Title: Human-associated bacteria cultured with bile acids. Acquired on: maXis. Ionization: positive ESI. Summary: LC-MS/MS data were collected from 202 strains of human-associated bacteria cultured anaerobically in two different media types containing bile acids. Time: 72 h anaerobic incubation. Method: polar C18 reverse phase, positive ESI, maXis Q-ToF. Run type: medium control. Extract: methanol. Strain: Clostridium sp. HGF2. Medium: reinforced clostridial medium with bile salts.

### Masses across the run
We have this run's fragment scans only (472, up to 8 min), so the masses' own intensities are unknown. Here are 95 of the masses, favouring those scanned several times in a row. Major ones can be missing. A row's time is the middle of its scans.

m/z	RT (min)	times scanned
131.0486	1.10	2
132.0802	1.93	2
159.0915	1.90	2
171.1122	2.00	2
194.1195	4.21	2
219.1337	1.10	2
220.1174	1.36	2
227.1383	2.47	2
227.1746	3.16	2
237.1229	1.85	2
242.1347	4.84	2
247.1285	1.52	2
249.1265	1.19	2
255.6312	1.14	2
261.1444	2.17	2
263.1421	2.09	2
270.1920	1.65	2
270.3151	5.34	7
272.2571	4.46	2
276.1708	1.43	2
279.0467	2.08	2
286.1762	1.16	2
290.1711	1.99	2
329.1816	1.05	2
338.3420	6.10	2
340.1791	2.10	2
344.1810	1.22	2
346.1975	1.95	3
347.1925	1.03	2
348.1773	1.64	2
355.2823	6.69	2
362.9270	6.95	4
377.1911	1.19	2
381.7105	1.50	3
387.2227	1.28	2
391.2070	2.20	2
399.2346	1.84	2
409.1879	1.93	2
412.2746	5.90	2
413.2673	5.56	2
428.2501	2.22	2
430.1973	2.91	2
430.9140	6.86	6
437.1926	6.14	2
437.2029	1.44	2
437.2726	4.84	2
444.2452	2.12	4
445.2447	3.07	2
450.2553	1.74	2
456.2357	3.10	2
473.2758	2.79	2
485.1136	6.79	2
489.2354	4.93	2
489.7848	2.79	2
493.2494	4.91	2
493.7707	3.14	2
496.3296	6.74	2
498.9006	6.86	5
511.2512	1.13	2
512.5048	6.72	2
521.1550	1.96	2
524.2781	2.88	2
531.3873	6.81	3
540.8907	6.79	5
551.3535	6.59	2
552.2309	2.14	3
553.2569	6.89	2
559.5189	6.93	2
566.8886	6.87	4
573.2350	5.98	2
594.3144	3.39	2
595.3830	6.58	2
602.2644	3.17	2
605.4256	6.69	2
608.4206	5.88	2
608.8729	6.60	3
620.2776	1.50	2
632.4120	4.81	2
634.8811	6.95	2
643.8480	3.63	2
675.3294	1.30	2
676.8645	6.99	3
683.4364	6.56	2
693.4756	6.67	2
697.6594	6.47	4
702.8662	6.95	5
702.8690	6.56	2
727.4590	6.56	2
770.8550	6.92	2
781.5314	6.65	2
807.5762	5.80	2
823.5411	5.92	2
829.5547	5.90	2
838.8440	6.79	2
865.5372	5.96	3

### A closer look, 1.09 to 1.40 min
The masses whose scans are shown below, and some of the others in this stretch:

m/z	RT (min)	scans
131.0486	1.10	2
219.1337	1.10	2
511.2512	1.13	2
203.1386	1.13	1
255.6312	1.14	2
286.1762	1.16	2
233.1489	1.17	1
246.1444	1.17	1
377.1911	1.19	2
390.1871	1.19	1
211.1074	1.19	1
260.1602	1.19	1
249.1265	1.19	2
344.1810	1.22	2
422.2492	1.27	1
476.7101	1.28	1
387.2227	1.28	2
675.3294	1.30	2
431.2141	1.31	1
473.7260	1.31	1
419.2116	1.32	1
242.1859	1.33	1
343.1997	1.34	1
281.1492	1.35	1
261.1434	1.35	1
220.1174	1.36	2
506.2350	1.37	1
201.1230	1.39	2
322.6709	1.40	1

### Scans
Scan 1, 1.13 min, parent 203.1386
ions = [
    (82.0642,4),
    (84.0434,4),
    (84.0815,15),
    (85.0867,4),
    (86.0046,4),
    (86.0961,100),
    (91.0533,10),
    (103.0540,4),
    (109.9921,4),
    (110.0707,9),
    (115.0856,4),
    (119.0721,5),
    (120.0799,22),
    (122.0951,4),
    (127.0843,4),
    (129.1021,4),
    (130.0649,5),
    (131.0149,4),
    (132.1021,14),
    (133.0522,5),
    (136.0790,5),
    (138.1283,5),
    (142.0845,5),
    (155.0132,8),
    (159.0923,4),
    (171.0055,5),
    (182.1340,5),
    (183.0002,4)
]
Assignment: Ion C9H19N2O3+, likely [M+H]+ of C9H18N2O3; structure open. (p = 0.77). Likely class: Carboxylic acids and derivatives.
Annotated peaks:
  132.1021 = C6H14NO2+ (loss of C3H5NO)
  120.0799 = C8H10N+
  115.0856 = C5H11N2O+ (loss of C4H8O2)
  103.0540 = C8H7+
  91.0533 = C7H7+
  86.0961 = C5H12N+ (loss of C4H7NO3)

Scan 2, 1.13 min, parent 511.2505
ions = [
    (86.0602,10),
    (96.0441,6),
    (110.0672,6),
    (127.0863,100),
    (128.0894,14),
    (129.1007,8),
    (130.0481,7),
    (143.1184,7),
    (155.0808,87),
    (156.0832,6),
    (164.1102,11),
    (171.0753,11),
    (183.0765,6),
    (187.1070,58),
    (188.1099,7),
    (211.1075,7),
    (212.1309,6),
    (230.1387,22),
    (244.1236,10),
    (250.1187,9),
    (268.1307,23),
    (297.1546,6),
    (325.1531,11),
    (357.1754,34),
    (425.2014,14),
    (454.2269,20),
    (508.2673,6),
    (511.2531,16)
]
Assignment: Tentatively CC(NC(=O)C1CCCN1C(=O)CNC(=O)C1CC(O)CN1C(=O)C1CCCN1C(=O)CN)C(=O)O or a related isomer (C22H34N6O8, [M+H]+). (p = 0.67).
Annotated peaks:
  511.2531 = C22H35N6O8+ (precursor)
  454.2269 = C20H32N5O7+ (loss of C2H3NO)
  425.2014 = C19H29N4O7+ (loss of C3H6N2O)
  357.1754 = C15H25N4O6+ (loss of C7H10N2O2)
  325.1531 = C19H21N2O3+
  244.1236 = C5H18N5O6+
  211.1075 = C10H15N2O3+
  187.1070 = C8H15N2O3+
  183.0765 = C8H11N2O3+
  171.0753 = C7H11N2O3+
  155.0808 = C7H11N2O2+
  127.0863 = C6H11N2O+
  96.0441 = C5H6NO+
  86.0602 = C4H8NO+

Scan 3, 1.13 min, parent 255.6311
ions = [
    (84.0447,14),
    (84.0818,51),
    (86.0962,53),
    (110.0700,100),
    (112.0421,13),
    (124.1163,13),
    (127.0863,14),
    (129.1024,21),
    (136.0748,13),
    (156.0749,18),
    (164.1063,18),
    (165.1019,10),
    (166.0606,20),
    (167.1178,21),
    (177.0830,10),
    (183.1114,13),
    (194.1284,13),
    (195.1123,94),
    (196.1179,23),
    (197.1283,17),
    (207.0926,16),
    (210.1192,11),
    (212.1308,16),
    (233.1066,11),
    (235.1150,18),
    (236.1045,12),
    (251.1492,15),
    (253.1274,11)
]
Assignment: No formula scored well. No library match.

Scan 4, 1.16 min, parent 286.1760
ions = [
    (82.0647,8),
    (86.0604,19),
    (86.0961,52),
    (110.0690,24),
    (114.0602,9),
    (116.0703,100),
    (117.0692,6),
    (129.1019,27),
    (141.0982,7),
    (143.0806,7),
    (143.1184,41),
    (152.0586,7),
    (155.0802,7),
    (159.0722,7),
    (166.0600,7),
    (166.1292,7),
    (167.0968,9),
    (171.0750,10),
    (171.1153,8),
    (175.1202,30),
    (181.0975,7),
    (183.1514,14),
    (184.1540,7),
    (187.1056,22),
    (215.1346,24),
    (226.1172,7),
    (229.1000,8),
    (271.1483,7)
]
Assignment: Ion C13H24N3O4+, likely [M+H]+ of C13H23N3O4; structure open. (p = 0.88). Likely class: Carboxylic acids and derivatives.
Annotated peaks:
  226.1172 = C10H16N3O3+ (loss of C3H8O)
  171.0750 = C7H11N2O3+ (loss of C6H13NO)
  155.0802 = C7H11N2O2+ (loss of C6H13NO2)
  143.0806 = C6H11N2O2+ (loss of C7H13NO2)
  129.1019 = C6H13N2O+ (loss of C7H11NO3)
  117.0692 = C9H9+
  116.0703 = C5H10NO2+ (loss of C8H14N2O2)
  86.0961 = C5H12N+
  86.0604 = C4H8NO+
  82.0647 = C5H8N+
Ranked candidates for C13H23N3O4 [M+H]+:
  CC(C)CC(N)C(=O)NCC(=O)N1CCCC1C(=O)O: 21%
  Gly-Leu-Pro, CC(C)CC(NC(=O)CN)C(=O)N1CCCC1C(=O)O: 10%
  Ile-Gly-Pro, CCC(C)C(N)C(=O)NCC(=O)N1CCCC1C(=O)O: 9%
  Gly-Ile-Pro, CCC(C)C(NC(=O)CN)C(=O)N1CCCC1C(=O)O: 8%
  Val-Ala-Pro, CC(NC(=O)C(N)C(C)C)C(=O)N1CCCC1C(=O)O: 7%
  not listed: 45%

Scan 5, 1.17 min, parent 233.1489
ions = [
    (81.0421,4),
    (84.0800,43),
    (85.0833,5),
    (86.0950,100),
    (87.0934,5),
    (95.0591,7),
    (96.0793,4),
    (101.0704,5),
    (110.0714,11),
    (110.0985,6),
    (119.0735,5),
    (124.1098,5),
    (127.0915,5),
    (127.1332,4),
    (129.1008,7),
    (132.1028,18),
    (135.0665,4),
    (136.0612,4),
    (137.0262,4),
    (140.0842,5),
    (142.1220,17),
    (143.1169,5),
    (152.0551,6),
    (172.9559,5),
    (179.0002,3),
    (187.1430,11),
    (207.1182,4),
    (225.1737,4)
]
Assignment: Ion C10H21N2O4+, likely [M+H]+ of C10H20N2O4; structure open. (p = 0.78). Likely class: Carboxylic acids and derivatives. This scan alone may not settle the call.
Annotated peaks:
  187.1430 = C9H19N2O2+ (loss of CH2O2)
  143.1169 = C7H15N2O+ (loss of C3H6O3)
  142.1220 = C8H16NO+ (loss of C2H5NO3)
  129.1008 = C6H13N2O+ (loss of C4H8O3)
  101.0704 = C4H9N2O+ (loss of C6H12O3)
  95.0591 = C5H7N2+
  86.0950 = C5H12N+ (loss of C5H9NO4)
  84.0800 = C5H10N+ (loss of C5H11NO4)

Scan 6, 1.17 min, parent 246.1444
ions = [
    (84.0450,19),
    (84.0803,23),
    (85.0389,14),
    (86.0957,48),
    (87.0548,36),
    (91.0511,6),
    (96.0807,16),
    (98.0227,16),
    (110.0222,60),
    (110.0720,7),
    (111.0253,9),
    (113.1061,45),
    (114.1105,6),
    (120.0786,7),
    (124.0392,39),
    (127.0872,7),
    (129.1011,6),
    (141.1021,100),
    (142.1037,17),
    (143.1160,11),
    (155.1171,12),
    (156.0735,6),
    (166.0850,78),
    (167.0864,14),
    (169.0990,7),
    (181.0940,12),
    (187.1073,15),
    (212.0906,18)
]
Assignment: Tentatively Asn-Leu, CC(C)CC(NC(=O)C(N)CC(N)=O)C(=O)O or a related isomer (C10H19N3O4, [M+H]+). (p = 0.62). Likely class: Carboxylic acids and derivatives.
Annotated peaks:
  187.1073 = C8H15N2O3+ (loss of C2H5NO)
  166.0850 = C9H12NO2+
  155.1171 = C8H15N2O+ (loss of C2H5NO3)
  141.1021 = C7H13N2O+ (loss of C3H7NO3)
  129.1011 = C6H13N2O+ (loss of C4H7NO3)
  124.0392 = C6H6NO2+
  113.1061 = C6H13N2+ (loss of C4H7NO4)
  110.0222 = C5H4NO2+
  98.0227 = C4H4NO2+ (loss of C6H16N2O2)
  96.0807 = C6H10N+ (loss of C4H10N2O4)
  87.0548 = C3H7N2O+ (loss of C7H13NO3)
  86.0957 = C5H12N+ (loss of C5H8N2O4)
  85.0389 = C3H5N2O+ (loss of C7H15NO3)
  84.0803 = C5H10N+ (loss of C5H10N2O4)
  84.0450 = C4H6NO+ (loss of C6H14N2O3)

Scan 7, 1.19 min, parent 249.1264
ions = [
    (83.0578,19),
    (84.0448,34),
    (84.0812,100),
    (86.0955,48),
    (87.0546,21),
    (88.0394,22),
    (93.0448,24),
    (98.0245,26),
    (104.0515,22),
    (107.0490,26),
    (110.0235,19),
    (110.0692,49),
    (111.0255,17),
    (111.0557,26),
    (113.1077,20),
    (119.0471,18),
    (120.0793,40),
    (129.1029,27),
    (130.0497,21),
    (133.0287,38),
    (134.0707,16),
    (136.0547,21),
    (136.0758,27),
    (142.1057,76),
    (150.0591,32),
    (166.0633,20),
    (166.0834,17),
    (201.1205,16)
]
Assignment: Ion C10H21N2O3S+, likely [M+H]+ of C10H20N2O3S; structure open. This scan alone may not settle the call. (p = 0.78).
Annotated peaks:
  136.0758 = C8H10NO+
  133.0287 = C8H5O2+
  130.0497 = C5H8NO3+ (loss of C5H13NS)
  120.0793 = C8H10N+
  113.1077 = C6H13N2+ (loss of C4H8O3S)
  111.0557 = C5H7N2O+
  111.0255 = C6H7S+
  110.0235 = C5H4NO2+
  107.0490 = C7H7O+
  104.0515 = C4H10NS+ (loss of C6H11NO3)
  93.0448 = C5H5N2+
  88.0394 = C3H6NO2+ (loss of C7H15NOS)
  87.0546 = C3H7N2O+ (loss of C7H14O2S)
  86.0955 = C5H12N+ (loss of C5H9NO3S)
  84.0812 = C5H10N+ (loss of C5H11NO3S)
  84.0448 = C4H6NO+ (loss of C6H15NO2S)

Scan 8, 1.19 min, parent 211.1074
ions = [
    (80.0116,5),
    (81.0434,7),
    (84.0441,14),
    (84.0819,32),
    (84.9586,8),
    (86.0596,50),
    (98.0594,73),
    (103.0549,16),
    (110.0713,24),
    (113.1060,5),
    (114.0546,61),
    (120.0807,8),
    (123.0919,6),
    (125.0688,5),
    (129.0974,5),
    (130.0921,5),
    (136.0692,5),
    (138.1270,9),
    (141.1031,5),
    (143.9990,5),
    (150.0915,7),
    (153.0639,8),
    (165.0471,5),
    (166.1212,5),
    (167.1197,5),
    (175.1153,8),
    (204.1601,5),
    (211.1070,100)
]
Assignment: Tentatively Cyclic-Pro-hyp, O=C1C2CC(O)CN2C(=O)C2CCCN12 or a related isomer (C10H14N2O3, [M+H]+). (p = 0.60).
Annotated peaks:
  211.1070 = C10H15N2O3+ (precursor)
  150.0915 = C9H12NO+ (loss of CH3NO2)
  123.0919 = C7H11N2+ (loss of C3H4O3)
  120.0807 = C8H10N+ (loss of C2H5NO3)
  114.0546 = C5H8NO2+ (loss of C5H7NO)
  113.1060 = C6H13N2+ (loss of C4H2O3)
  98.0594 = C5H8NO+ (loss of C5H7NO2)
  86.0596 = C4H8NO+ (loss of C6H7NO2)
  84.0441 = C4H6NO+ (loss of C6H9NO2)
  81.0434 = C4H5N2+ (loss of C6H10O3)

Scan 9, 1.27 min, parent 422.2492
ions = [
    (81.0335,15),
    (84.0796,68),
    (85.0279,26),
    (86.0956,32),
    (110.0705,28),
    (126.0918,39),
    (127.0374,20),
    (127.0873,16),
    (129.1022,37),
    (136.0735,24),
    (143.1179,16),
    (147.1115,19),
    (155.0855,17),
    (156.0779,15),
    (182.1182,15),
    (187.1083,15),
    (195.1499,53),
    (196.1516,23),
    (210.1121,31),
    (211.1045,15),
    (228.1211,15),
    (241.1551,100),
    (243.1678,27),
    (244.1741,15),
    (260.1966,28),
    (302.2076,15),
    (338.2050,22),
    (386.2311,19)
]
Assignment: Ion C18H36N3O8+, likely [M+H]+ of C18H35N3O8; structure open. (p = 0.74).
Annotated peaks:
  338.2050 = C17H28N3O4+
  260.1966 = C12H26N3O3+ (loss of C6H10O5)
  243.1678 = C12H23N2O3+ (loss of C6H13NO5)
  241.1551 = C15H19N3+•
  228.1211 = C11H18NO4+ (loss of C7H18N2O4)
  210.1121 = C11H16NO3+
  155.0855 = C12H11+
  147.1115 = C6H15N2O2+
  143.1179 = C7H15N2O+
  129.1022 = C6H13N2O+
  110.0705 = C5H8N3+
  86.0956 = C5H12N+
  85.0279 = C4H5O2+
  84.0796 = C5H10N+
  81.0335 = C5H5O+

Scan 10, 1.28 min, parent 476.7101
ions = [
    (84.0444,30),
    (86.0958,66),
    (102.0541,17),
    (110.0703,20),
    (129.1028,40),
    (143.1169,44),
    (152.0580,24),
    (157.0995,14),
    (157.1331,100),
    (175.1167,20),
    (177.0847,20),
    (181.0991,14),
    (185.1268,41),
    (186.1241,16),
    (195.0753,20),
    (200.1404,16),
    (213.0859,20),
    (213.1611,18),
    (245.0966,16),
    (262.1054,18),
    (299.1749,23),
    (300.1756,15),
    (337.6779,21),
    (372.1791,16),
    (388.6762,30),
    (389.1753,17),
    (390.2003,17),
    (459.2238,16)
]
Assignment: Fragments with one fitting formula: 157.1331 C8H17N2O+, 110.0703 C5H8N3+, 102.0541 C4H8NO2+, 86.0958 C5H12N+, 84.0444 C4H6NO+. No formula scored well. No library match.

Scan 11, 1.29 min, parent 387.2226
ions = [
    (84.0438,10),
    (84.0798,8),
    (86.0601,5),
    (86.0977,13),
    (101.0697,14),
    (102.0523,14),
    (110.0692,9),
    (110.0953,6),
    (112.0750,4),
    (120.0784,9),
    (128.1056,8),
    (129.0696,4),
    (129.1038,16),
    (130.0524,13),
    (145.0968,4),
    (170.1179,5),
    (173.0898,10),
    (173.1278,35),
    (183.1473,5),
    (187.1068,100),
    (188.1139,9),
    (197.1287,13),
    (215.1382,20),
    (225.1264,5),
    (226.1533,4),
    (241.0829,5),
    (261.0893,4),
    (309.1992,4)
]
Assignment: Best ion formula, uncertain: C17H31N4O6+. (p = 0.67).
Annotated peaks:
  309.1992 = C13H29N2O6+ (loss of C4H2N2)
  226.1533 = C11H20N3O2+ (loss of C6H11NO4)
  215.1382 = C10H19N2O3+ (loss of C7H12N2O3)
  197.1287 = C10H17N2O2+ (loss of C7H14N2O4)
  187.1068 = C8H15N2O3+
  183.1473 = C10H19N2O+
  173.1278 = C8H17N2O2+
  145.0968 = C6H13N2O2+
  130.0524 = C8H6N2+•
  129.0696 = C10H9+
  128.1056 = C7H14NO+
  112.0750 = C6H10NO+
  110.0953 = C7H12N+
  101.0697 = C4H9N2O+
  86.0601 = C4H8NO+
  84.0798 = C5H10N+
  84.0438 = C4H6NO+

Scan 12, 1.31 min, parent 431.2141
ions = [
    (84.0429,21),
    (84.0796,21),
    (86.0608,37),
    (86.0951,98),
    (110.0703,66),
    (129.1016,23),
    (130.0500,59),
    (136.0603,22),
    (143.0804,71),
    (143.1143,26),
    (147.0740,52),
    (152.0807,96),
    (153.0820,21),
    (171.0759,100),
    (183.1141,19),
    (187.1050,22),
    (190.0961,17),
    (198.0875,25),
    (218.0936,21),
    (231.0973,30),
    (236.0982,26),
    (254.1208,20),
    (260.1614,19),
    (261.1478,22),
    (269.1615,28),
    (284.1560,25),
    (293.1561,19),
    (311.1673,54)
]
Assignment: Best ion formula, uncertain: C18H31N4O8+. This spectrum alone may not be enough to confirm it. (p = 0.59).
Annotated peaks:
  269.1615 = C14H23NO4+•
  261.1478 = C16H21O3+ (loss of C2H10N4O5)
  231.0973 = C9H15N2O5+
  218.0936 = C13H14O3+•
  190.0961 = C10H12N3O+
  171.0759 = C7H11N2O3+
  152.0807 = C7H10N3O+
  143.0804 = C6H11N2O2+
  136.0603 = C4H10NO4+
  130.0500 = C5H8NO3+
  129.1016 = C6H13N2O+
  110.0703 = C5H8N3+
  86.0951 = C5H12N+
  84.0796 = C5H10N+

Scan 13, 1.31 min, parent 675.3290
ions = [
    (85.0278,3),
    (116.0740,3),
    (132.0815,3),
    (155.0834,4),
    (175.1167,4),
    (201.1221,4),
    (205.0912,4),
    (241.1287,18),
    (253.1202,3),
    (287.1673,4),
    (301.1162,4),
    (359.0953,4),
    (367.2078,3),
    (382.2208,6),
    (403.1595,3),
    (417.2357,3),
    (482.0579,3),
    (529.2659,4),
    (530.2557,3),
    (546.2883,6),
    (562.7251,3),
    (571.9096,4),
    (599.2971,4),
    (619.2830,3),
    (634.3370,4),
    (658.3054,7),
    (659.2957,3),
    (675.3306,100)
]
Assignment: Ion C27H47N8O12+, likely [M+H]+ of C27H46N8O12; structure open. This scan alone may not settle the call. (p = 0.78).
Annotated peaks:
  675.3306 = C27H47N8O12+ (precursor)
  659.2957 = C26H43N8O12+ (loss of CH4)
  529.2659 = C20H41N4O12+ (loss of C7H6N4)
  403.1595 = C18H27O10+
  382.2208 = C20H32NO6+
  301.1162 = C16H17N2O4+
  287.1673 = C7H23N6O6+
  253.1202 = C17H17O2+
  241.1287 = C10H17N4O3+
  205.0912 = C6H13N4O4+
  201.1221 = C9H17N2O3+
  85.0278 = C4H5O2+
Ranked candidates for C27H46N8O12 [M+H]+:
  CC(C)CC(NC(=O)C(CCC(=O)O)NC(=O)C(N)CCCN=C(N)N)C(=O)NC(CCC(=O)O)C(=O)NC(CCC(=O)O)C(=O)O: 12%
  CCC(C)C(NC(=O)C(CCC(=O)O)NC(=O)C(N)CCCNC(=N)N)C(=O)NC(CCC(=O)O)C(=O)NC(CCC(=O)O)C(=O)O (in silico): 3%
  not listed: 85%

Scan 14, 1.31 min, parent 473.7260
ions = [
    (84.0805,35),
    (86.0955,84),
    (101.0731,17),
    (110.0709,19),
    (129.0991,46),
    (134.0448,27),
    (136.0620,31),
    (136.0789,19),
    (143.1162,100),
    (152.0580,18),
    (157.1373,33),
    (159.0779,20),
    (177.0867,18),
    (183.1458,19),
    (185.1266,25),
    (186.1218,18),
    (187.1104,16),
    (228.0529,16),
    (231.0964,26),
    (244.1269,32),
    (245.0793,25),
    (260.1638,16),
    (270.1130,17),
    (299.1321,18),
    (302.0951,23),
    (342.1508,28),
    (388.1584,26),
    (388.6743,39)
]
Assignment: Fragments with one fitting formula: 86.0955 C5H12N+, 84.0805 C5H10N+. No formula scored well. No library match.

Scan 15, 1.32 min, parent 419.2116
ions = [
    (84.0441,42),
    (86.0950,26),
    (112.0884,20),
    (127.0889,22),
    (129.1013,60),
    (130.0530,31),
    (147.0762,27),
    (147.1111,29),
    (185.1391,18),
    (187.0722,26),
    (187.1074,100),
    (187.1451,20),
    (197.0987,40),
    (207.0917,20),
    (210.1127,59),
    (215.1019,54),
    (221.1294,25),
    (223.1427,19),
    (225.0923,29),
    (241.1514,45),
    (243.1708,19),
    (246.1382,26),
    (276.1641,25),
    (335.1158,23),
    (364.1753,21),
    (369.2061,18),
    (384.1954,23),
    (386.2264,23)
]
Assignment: Fragments with one fitting formula: 84.0441 C4H6NO+. No formula scored well. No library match.

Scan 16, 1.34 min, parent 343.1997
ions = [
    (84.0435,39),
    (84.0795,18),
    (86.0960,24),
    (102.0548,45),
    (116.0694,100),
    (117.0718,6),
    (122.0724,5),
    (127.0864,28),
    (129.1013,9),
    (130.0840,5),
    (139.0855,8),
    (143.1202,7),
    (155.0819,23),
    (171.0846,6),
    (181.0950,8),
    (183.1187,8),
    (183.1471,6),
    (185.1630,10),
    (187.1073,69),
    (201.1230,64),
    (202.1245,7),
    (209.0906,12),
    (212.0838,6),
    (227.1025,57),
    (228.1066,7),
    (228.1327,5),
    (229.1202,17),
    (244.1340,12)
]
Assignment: Ion C15H27N4O5+, likely [M+H]+ of C15H26N4O5; structure open. (p = 0.75).
Annotated peaks:
  229.1202 = C13H15N3O+•
  228.1327 = C10H18N3O3+ (loss of C5H9NO2)
  227.1025 = C10H15N2O4+ (loss of C5H12N2O)
  209.0906 = C10H13N2O3+ (loss of C5H14N2O2)
  201.1230 = C9H17N2O3+ (loss of C6H10N2O2)
  187.1073 = C8H15N2O3+ (loss of C7H12N2O2)
  185.1630 = C10H21N2O+ (loss of C5H6N2O4)
  139.0855 = C7H11N2O+
  129.1013 = C6H13N2O+
  127.0864 = C6H11N2O+
  116.0694 = C5H10NO2+
  102.0548 = C4H8NO2+
  86.0960 = C5H12N+
  84.0795 = C5H10N+
  84.0435 = C4H6NO+

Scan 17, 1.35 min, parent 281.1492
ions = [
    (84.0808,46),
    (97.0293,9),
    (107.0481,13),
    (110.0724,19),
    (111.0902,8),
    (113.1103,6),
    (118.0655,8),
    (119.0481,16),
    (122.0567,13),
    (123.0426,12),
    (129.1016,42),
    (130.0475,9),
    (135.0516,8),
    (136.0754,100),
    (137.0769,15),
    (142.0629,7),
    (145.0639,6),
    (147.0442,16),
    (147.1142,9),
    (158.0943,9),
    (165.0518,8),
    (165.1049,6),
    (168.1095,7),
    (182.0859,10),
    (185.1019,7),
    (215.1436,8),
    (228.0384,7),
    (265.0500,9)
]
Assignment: Ion C14H21N2O4+, likely [M+H]+ of C14H20N2O4; structure open. (p = 0.85).
Annotated peaks:
  147.0442 = C9H7O2+ (loss of C5H14N2O2)
  145.0639 = C10H9O+ (loss of C4H12N2O3)
  136.0754 = C8H10NO+ (loss of C6H11NO3)
  129.1016 = C6H13N2O+ (loss of C8H8O3)
  123.0426 = C7H7O2+ (loss of C7H14N2O2)
  119.0481 = C8H7O+ (loss of C6H14N2O3)
  118.0655 = C8H8N+ (loss of C6H13NO4)
  107.0481 = C7H7O+ (loss of C7H14N2O3)
  84.0808 = C5H10N+ (loss of C9H11NO4)
Ranked candidates for C14H20N2O4 [M+H]+:
  CCCC(N)C(=O)NC(Cc1ccc(O)cc1)C(=O)O: 4%
  CC(C)(N)CC(=O)NC(Cc1ccc(O)cc1)C(=O)O: 4%
  2-(3-aminopentanoylamino)-3-(4-hydroxyphenyl)propanoic acid, CCC(N)CC(=O)NC(Cc1ccc(O)cc1)C(=O)O: 3%
  Tyrosyl-Valine, CC(C)C(NC(=O)C(N)Cc1ccc(O)cc1)C(=O)O: 3%
  not listed: 86%

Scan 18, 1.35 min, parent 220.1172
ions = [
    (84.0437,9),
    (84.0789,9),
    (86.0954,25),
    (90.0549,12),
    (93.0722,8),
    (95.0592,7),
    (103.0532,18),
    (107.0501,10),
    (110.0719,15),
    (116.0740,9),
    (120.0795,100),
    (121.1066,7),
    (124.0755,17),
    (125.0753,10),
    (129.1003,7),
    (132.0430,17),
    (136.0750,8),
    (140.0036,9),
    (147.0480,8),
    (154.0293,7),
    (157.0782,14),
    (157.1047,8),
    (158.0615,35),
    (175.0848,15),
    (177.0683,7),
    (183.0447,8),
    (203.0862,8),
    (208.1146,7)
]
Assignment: Ion formula C9H18NO5+; adduct and structure open. This scan alone may not settle the call. (p = 0.95).
Annotated peaks:
  136.0750 = C8H10NO+
  132.0430 = C8H6NO+
  124.0755 = C7H10NO+
  120.0795 = C8H10N+
  103.0532 = C8H7+
  90.0549 = C3H8NO2+ (loss of C6H10O3)
  86.0954 = C5H12N+ (loss of C4H6O5)
  84.0437 = C4H6NO+ (loss of C5H12O4)

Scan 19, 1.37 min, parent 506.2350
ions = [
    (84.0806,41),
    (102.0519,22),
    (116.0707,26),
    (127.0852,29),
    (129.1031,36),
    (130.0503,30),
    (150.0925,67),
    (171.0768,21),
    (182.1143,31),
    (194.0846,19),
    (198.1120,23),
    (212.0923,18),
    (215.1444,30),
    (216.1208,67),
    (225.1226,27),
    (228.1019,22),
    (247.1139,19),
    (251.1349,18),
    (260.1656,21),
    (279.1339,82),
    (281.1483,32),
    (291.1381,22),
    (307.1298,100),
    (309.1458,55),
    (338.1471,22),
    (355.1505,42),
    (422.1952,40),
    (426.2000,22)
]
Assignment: Best ion formula, uncertain: C21H36N3O11+. This scan alone may not settle the call. (p = 0.79).
Annotated peaks:
  426.2000 = C20H30N2O8+•
  338.1471 = C16H22N2O6+•
  281.1483 = C14H21N2O4+
  279.1339 = C14H19N2O4+
  228.1019 = C14H14NO2+
  225.1226 = C11H17N2O3+
  216.1208 = C10H18NO4+
  212.0923 = C13H12N2O+•
  198.1120 = C10H16NO3+
  127.0852 = C6H11N2O+
  116.0707 = C5H10NO2+
  84.0806 = C5H10N+

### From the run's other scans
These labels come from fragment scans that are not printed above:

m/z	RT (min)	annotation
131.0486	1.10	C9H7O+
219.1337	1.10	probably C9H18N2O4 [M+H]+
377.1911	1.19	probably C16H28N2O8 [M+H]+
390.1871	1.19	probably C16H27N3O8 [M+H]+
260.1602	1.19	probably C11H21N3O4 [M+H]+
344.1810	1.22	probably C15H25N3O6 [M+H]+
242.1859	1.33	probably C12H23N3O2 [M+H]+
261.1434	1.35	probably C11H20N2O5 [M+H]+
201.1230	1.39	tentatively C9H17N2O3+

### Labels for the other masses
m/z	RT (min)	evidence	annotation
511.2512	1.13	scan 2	tentatively CC(NC(=O)C1CCCN1C(=O)CNC(=O)C1CC(O)CN1C(=O)C1CCCN1C(=O)CN)C(=O)O or an isomer, C22H34N6O8 [M+H]+
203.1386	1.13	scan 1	probably C9H18N2O3 [M+H]+
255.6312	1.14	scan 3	unknown
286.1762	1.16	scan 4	probably C13H23N3O4 [M+H]+
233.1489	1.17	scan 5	probably C10H20N2O4 [M+H]+
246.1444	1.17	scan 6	tentatively Asn-Leu or an isomer, C10H19N3O4 [M+H]+
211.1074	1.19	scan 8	tentatively Cyclic-Pro-hyp or an isomer, C10H14N2O3 [M+H]+
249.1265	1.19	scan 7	probably C10H20N2O3S [M+H]+
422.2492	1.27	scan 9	probably C18H35N3O8 [M+H]+
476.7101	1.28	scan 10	unknown
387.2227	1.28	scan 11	tentatively C17H31N4O6+
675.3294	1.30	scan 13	probably C27H46N8O12 [M+H]+
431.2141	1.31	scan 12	tentatively C18H31N4O8+
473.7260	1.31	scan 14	unknown
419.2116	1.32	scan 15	unknown
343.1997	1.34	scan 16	probably C15H26N4O5 [M+H]+
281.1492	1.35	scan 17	probably C14H20N2O4 [M+H]+
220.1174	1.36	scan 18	probably C9H18NO5+
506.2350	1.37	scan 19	tentatively C21H36N3O11+
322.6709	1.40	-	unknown